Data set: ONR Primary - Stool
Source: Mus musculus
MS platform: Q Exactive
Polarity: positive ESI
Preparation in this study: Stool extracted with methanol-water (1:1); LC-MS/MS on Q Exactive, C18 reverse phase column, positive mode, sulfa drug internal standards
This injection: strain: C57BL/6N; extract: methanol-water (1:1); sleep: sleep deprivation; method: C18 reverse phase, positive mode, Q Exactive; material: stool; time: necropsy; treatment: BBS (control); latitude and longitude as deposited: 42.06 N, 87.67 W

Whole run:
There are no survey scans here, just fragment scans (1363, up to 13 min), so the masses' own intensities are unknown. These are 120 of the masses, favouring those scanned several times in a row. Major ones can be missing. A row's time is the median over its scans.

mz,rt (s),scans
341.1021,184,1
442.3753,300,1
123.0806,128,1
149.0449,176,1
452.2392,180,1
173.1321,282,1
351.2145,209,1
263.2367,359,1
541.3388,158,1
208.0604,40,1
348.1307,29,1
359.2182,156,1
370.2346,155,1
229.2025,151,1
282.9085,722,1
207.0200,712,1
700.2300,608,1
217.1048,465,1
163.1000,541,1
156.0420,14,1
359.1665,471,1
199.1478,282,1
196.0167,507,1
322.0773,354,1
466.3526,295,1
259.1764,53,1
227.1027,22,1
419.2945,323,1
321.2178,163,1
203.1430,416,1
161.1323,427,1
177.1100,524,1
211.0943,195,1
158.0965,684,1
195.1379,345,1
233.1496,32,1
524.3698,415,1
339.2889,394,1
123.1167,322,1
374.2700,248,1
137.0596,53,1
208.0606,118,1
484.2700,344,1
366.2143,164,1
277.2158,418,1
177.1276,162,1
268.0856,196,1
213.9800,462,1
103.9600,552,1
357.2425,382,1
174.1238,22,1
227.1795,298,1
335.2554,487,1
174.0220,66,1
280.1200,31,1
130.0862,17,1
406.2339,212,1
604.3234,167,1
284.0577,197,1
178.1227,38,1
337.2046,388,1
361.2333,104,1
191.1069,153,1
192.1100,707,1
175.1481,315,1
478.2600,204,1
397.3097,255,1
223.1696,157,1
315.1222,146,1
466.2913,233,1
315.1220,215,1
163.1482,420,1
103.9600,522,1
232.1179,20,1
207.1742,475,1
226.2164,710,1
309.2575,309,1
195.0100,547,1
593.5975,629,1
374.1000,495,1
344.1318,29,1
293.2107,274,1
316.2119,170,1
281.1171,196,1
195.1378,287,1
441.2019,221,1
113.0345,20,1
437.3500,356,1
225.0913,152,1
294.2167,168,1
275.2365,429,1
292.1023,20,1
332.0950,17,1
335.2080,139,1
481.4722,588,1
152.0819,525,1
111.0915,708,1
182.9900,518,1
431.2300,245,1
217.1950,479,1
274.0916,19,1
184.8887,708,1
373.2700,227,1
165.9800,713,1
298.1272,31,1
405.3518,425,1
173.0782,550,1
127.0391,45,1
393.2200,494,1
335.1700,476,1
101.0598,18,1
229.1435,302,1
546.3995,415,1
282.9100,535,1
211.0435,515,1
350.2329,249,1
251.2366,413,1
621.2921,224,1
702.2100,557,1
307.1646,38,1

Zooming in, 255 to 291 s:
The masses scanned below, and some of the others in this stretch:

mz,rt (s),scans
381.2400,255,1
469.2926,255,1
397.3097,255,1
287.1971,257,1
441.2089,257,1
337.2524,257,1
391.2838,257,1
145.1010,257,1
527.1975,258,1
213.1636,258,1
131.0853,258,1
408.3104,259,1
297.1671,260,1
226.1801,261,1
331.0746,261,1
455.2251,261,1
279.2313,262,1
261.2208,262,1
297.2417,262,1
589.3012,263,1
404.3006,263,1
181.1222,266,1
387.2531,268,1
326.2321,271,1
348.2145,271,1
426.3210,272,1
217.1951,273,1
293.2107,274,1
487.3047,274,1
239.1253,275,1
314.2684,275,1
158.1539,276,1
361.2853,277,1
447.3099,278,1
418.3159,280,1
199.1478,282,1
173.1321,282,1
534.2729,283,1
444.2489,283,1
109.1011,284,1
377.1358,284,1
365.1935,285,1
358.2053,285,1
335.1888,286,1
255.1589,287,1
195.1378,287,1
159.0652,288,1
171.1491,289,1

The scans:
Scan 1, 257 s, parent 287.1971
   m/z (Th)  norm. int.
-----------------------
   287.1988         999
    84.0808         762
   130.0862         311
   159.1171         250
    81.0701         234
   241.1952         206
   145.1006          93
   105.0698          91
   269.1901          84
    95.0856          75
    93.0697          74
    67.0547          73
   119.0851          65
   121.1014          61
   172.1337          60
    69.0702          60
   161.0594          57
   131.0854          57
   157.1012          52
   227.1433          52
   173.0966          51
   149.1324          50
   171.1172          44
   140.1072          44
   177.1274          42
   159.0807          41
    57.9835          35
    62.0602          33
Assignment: Ranked ion formulas (unconfirmed): C14H27N2O4+ 0.86. If right, neutral C14H26N2O4, [M+H]+. If C14H27N2O4+: peaks explained: 177.1274 C12H17O+, 173.0966 C12H13O+, 172.1337 C9H18NO2+, 171.1172 C13H15+, 159.1171 C12H15+, 159.0807 C11H11O+, 157.1012 C12H13+, 149.1324 C11H17+, 145.1006 C11H13+, 140.1072 C8H14NO+, 131.0854 C10H11+, 130.0862 C6H12NO2+, 121.1014 C9H13+, 119.0851 C9H11+, 105.0698 C8H9+, 95.0856 C7H11+, 93.0697 C7H9+, 84.0808 C5H10N+, 81.0701 C6H9+, 69.0702 C5H9+, 67.0547 C5H7+, 62.0602 C2H8NO+. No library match.

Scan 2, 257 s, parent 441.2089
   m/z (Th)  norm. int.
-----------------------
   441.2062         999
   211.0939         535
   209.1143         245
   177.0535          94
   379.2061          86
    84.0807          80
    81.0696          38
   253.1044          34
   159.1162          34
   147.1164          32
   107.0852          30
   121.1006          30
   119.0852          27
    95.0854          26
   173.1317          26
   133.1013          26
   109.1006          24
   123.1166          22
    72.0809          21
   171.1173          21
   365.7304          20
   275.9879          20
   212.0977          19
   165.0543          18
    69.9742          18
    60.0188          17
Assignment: Fragments with one fitting formula: 159.1162 C12H15+, 147.1164 C11H15+, 121.1006 C9H13+, 107.0852 C8H11+, 84.0807 C5H10N+, 81.0696 C6H9+. No confident formula. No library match.

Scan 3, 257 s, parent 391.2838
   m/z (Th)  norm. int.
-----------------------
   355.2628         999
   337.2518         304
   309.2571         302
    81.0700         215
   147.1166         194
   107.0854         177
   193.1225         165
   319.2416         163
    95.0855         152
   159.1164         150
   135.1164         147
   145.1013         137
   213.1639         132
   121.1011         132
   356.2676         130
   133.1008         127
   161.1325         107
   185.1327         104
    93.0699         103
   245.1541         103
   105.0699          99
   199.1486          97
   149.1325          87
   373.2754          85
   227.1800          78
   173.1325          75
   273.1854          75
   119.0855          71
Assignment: Putatively 12-Ketolithocholic acid (C24H38O4, [M+H]+): CC(CCC(=O)O)C1CCC2C3CCC4CC(O)CCC4(C)C3CC(=O)C12C.
Peak assignments:
373.2754 C24H37O3+ (loss of H2O)
355.2628 C24H35O2+ (loss of 2 H2O)
337.2518 C24H33O+ (loss of 3 H2O)
319.2416 C24H31+
309.2571 C23H33+
245.1541 C16H21O2+
227.1800 C17H23+
213.1639 C16H21+
199.1486 C15H19+
185.1327 C14H17+
173.1325 C13H17+
161.1325 C12H17+
159.1164 C12H15+
149.1325 C11H17+
147.1166 C11H15+
145.1013 C11H13+
135.1164 C10H15+
133.1008 C10H13+
121.1011 C9H13+
119.0855 C9H11+
107.0854 C8H11+
105.0699 C8H9+
95.0855 C7H11+
93.0699 C7H9+
81.0700 C6H9+

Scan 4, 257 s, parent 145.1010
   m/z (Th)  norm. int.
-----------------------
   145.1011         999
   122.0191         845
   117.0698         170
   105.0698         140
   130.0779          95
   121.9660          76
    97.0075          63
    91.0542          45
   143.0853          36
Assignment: The ion is C11H13+.

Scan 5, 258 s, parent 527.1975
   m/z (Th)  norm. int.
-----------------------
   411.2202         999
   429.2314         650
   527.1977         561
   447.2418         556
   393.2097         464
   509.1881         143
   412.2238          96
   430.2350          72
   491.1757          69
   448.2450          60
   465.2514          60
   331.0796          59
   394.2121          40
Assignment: Losses from the precursor: H2O to 509.1881, SO3 to 447.2418. Ranked ion formulas (unconfirmed): C25H36ClN2O6S+ 0.10. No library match.

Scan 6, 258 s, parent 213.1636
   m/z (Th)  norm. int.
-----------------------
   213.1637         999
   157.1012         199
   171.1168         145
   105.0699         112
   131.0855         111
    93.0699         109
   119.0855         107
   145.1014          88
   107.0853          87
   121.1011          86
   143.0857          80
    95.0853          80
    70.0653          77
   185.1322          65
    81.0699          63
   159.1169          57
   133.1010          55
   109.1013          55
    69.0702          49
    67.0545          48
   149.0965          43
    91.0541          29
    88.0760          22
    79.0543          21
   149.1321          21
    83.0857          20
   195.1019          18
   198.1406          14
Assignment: Losses from the precursor: C2H4 to 185.1322, C3H6 to 171.1168, C4H8 to 157.1012, C5H8 to 145.1014. Fragments with one fitting formula: 171.1168 C13H15+, 159.1169 C12H15+, 157.1012 C12H13+, 145.1014 C11H13+, 143.0857 C11H11+, 133.1010 C10H13+, 131.0855 C10H11+, 121.1011 C9H13+, 119.0855 C9H11+, 109.1013 C8H13+, 107.0853 C8H11+, 105.0699 C8H9+, 95.0853 C7H11+, 93.0699 C7H9+, 91.0541 C7H7+, 83.0857 C6H11+, 81.0699 C6H9+, 79.0543 C6H7+, 69.0702 C5H9+, 67.0545 C5H7+. No confident formula. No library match.

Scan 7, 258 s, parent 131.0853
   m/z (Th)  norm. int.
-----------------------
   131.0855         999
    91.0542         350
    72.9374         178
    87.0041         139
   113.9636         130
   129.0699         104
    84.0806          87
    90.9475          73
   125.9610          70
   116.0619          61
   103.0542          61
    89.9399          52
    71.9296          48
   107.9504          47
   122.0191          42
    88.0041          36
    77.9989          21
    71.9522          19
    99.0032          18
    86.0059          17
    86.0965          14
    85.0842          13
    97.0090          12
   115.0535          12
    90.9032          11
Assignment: Losses from the precursor: C2H4 to 103.0542. Fragments with one fitting formula: 129.0699 C10H9+, 103.0542 C8H7+, 91.0542 C7H7+. No confident formula. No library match.

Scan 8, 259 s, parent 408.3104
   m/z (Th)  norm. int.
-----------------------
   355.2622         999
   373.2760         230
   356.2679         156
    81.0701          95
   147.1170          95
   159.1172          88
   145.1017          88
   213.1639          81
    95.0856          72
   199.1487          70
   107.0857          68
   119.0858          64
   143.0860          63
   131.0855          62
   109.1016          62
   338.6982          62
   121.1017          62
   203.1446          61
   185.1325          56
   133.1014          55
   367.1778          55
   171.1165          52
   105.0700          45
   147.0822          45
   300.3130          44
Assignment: Appears at about the same time as scan 3, and together they fit one molecule, C24H38O4, as [M+H]+ there and [M+NH4]+ here. So this ion is probably C24H42NO4+.
Peak assignments:
355.2622 C24H35O2+ (loss of 2 H2O + NH3)
213.1639 C16H21+
199.1487 C15H19+
185.1325 C14H17+
171.1165 C13H15+
159.1172 C12H15+
147.1170 C11H15+
145.1017 C11H13+
143.0860 C11H11+
133.1014 C10H13+
131.0855 C10H11+
121.1017 C9H13+
119.0858 C9H11+
109.1016 C8H13+
107.0857 C8H11+
105.0700 C8H9+
95.0856 C7H11+
81.0701 C6H9+

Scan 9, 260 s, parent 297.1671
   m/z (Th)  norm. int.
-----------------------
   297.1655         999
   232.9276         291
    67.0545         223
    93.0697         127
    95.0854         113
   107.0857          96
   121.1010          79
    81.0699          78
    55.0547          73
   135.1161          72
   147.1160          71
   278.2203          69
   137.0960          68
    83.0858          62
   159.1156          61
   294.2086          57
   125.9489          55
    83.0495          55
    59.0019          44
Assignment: Fragments with one fitting formula: 121.1010 C9H13+, 107.0857 C8H11+, 95.0854 C7H11+, 93.0697 C7H9+, 83.0858 C6H11+, 83.0495 C5H7O+, 81.0699 C6H9+, 67.0545 C5H7+, 55.0547 C4H7+. No confident formula. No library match.

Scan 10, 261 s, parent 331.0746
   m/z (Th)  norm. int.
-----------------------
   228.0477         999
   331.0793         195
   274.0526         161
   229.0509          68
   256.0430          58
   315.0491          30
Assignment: Tentative composition C16H15N2O4S+.
Ranked candidates for C16H14N2O4S [M+H]+:
12% CC(C(=O)NCC(=O)O)c1ccc2oc(-c3cccs3)nc2c1 (in silico)
88% none of these
Peak assignments:
274.0526 C14H12NO3S+ (loss of C2H3NO)
256.0430 C14H10NO2S+ (loss of C2H5NO2)
228.0477 C13H10NOS+

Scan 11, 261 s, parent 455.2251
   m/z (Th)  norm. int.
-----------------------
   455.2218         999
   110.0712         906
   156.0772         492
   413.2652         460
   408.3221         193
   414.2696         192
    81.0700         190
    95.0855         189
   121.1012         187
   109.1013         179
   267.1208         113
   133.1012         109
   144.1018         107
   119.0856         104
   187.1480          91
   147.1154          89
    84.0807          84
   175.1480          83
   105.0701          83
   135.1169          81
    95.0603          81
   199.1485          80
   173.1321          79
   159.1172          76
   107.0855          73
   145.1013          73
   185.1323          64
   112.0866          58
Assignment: Fragments with one fitting formula: 173.1321 C13H17+, 159.1172 C12H15+, 145.1013 C11H13+, 144.1018 C7H14NO2+, 135.1169 C10H15+, 133.1012 C10H13+, 121.1012 C9H13+, 119.0856 C9H11+, 112.0866 C5H10N3+, 110.0712 C5H8N3+, 109.1013 C8H13+, 107.0855 C8H11+, 105.0701 C8H9+, 95.0855 C7H11+, 95.0603 C5H7N2+, 84.0807 C5H10N+, 81.0700 C6H9+. No confident formula. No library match.

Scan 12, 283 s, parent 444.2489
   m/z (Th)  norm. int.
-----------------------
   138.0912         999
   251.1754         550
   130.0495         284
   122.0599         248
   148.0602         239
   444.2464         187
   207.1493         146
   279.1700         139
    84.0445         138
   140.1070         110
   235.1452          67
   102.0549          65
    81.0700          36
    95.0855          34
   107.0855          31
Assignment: Ranked ion formulas (unconfirmed): C24H34N3O5+ 0.72. If right, neutral C24H33N3O5, [M+H]+. If C24H34N3O5+: peaks explained: 279.1700 C15H23N2O3+, 251.1754 C14H23N2O2+, 235.1452 C13H19N2O2+, 207.1493 C12H19N2O+, 148.0602 C5H10NO4+, 140.1070 C8H14NO+, 138.0912 C8H12NO+, 130.0495 C5H8NO3+, 122.0599 C7H8NO+, 102.0549 C4H8NO2+, 84.0445 C4H6NO+. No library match.

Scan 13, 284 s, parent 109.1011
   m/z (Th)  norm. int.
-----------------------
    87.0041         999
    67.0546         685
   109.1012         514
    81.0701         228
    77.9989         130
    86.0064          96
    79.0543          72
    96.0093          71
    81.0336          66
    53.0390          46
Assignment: The ion is C8H13+.

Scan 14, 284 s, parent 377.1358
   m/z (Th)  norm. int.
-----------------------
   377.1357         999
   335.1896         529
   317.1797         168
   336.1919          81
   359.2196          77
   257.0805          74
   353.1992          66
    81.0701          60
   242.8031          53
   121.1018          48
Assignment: The ion is C21H22NaO5+. This scan alone may not settle the call.

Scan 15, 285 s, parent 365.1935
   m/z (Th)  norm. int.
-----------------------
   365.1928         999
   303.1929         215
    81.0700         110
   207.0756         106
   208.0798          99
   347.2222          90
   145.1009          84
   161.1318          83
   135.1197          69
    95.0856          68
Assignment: Tentative composition C18H30NaO6+. This scan alone may not settle the call.
Peak assignments:
365.1928 C18H30NaO6+ (precursor)
303.1929 C17H28NaO3+ (loss of CH2O3)
161.1318 C12H17+
145.1009 C11H13+
95.0856 C7H11+
81.0700 C6H9+

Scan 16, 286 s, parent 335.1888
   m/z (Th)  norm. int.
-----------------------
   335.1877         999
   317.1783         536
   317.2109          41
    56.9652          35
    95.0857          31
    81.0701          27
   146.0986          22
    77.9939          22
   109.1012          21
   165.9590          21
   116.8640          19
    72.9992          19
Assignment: Tentative composition C19H28ClN2O+. This scan alone may not settle the call.
Peak assignments:
335.1877 C19H28ClN2O+ (precursor)
317.1783 C19H26ClN2+ (loss of H2O)
95.0857 C7H11+
81.0701 C6H9+

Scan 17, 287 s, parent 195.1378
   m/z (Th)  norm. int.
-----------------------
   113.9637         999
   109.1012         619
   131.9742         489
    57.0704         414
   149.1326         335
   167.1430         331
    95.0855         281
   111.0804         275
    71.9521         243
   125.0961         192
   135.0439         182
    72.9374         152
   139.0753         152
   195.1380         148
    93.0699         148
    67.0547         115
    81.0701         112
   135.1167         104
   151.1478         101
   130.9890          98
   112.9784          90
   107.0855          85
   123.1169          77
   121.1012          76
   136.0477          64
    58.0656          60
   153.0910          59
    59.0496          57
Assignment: Ion C12H19O2+, likely [M+H]+ of C12H18O2; structure open.
Peak assignments:
195.1380 C12H19O2+ (precursor)
167.1430 C11H19O+ (loss of CO)
153.0910 C9H13O2+ (loss of C3H6)
151.1478 C11H19+ (loss of CO2)
149.1326 C11H17+ (loss of CH2O2)
139.0753 C8H11O2+ (loss of C4H8)
135.1167 C10H15+ (loss of C2H4O2)
125.0961 C8H13O+ (loss of C4H6O)
123.1169 C9H15+ (loss of C3H4O2)
121.1012 C9H13+ (loss of C3H6O2)
111.0804 C7H11O+ (loss of C5H8O)
109.1012 C8H13+ (loss of C4H6O2)
107.0855 C8H11+ (loss of C4H8O2)
95.0855 C7H11+
93.0699 C7H9+
81.0701 C6H9+
67.0547 C5H7+
59.0496 C3H7O+
57.0704 C4H9+

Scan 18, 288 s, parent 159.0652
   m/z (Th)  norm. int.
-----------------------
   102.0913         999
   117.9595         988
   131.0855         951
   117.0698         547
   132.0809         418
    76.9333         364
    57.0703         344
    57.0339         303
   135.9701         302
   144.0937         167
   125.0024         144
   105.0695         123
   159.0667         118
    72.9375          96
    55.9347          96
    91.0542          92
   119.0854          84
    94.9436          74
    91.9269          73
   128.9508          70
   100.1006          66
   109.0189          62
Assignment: Reads as inorganic or metal-containing ion. This scan alone may not settle the call.

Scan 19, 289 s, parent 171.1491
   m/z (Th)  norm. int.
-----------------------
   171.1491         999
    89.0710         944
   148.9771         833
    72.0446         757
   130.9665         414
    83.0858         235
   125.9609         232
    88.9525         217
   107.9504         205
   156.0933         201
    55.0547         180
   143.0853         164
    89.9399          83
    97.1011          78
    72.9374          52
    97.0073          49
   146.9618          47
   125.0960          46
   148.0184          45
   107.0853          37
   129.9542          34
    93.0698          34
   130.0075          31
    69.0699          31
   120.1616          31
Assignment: [M+H]+ of C9H18N2O; best candidate, uncertain: 3-Cyclohexyl-1,1-dimethylurea, CN(C)C(=O)NC1CCCCC1.

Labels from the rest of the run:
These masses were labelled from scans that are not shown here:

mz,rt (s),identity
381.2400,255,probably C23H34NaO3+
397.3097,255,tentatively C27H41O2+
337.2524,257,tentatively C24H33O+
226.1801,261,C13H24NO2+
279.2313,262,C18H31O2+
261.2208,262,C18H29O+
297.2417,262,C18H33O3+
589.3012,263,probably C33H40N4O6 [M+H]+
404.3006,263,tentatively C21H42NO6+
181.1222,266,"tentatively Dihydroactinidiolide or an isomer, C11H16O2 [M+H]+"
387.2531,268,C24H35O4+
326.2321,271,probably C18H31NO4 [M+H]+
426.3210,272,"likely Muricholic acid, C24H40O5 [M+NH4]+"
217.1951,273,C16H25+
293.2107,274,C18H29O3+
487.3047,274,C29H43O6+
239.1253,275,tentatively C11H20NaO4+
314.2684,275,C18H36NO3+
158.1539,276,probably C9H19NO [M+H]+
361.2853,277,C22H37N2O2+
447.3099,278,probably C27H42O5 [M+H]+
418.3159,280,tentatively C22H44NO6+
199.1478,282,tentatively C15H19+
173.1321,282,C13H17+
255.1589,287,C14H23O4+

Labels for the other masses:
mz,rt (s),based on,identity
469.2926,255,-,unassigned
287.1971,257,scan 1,unassigned
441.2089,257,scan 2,unassigned
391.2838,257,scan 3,"putatively 12-Ketolithocholic acid, C24H38O4 [M+H]+"
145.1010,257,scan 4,probably C11H13+
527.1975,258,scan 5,unassigned
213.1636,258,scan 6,unassigned
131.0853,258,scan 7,unassigned
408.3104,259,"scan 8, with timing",probably [M+NH4]+ of the molecule that gives 391.2838 (putatively 12-Ketolithocholic acid)
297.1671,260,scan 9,unassigned
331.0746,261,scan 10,tentatively C16H15N2O4S+
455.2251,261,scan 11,unassigned
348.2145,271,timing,probably [M+Na]+ of the molecule that gives 326.2321 (C18H31NO4)
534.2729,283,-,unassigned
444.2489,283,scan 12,unassigned
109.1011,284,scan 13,probably C8H13+
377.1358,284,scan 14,probably C21H22NaO5+
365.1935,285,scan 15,tentatively C18H30NaO6+
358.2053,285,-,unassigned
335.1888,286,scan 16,tentatively C19H28ClN2O+
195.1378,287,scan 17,probably C12H18O2 [M+H]+
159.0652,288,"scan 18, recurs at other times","probably an inorganic or metal-containing ion (perhaps background, or a peak's tail)"
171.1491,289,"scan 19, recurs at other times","tentatively 3-Cyclohexyl-1,1-dimethylurea, C9H18N2O [M+H]+ (perhaps background, or a peak's tail)"

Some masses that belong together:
- At 257 s, 2 masses probably come from one molecule, putatively 12-Ketolithocholic acid (C24H38O4): 391.2838 [M+H]+ and 408.3104 [M+NH4]+.
- At 271 s, 2 masses probably come from one molecule, C18H31NO4: 326.2321 [M+H]+ and 348.2145 [M+Na]+.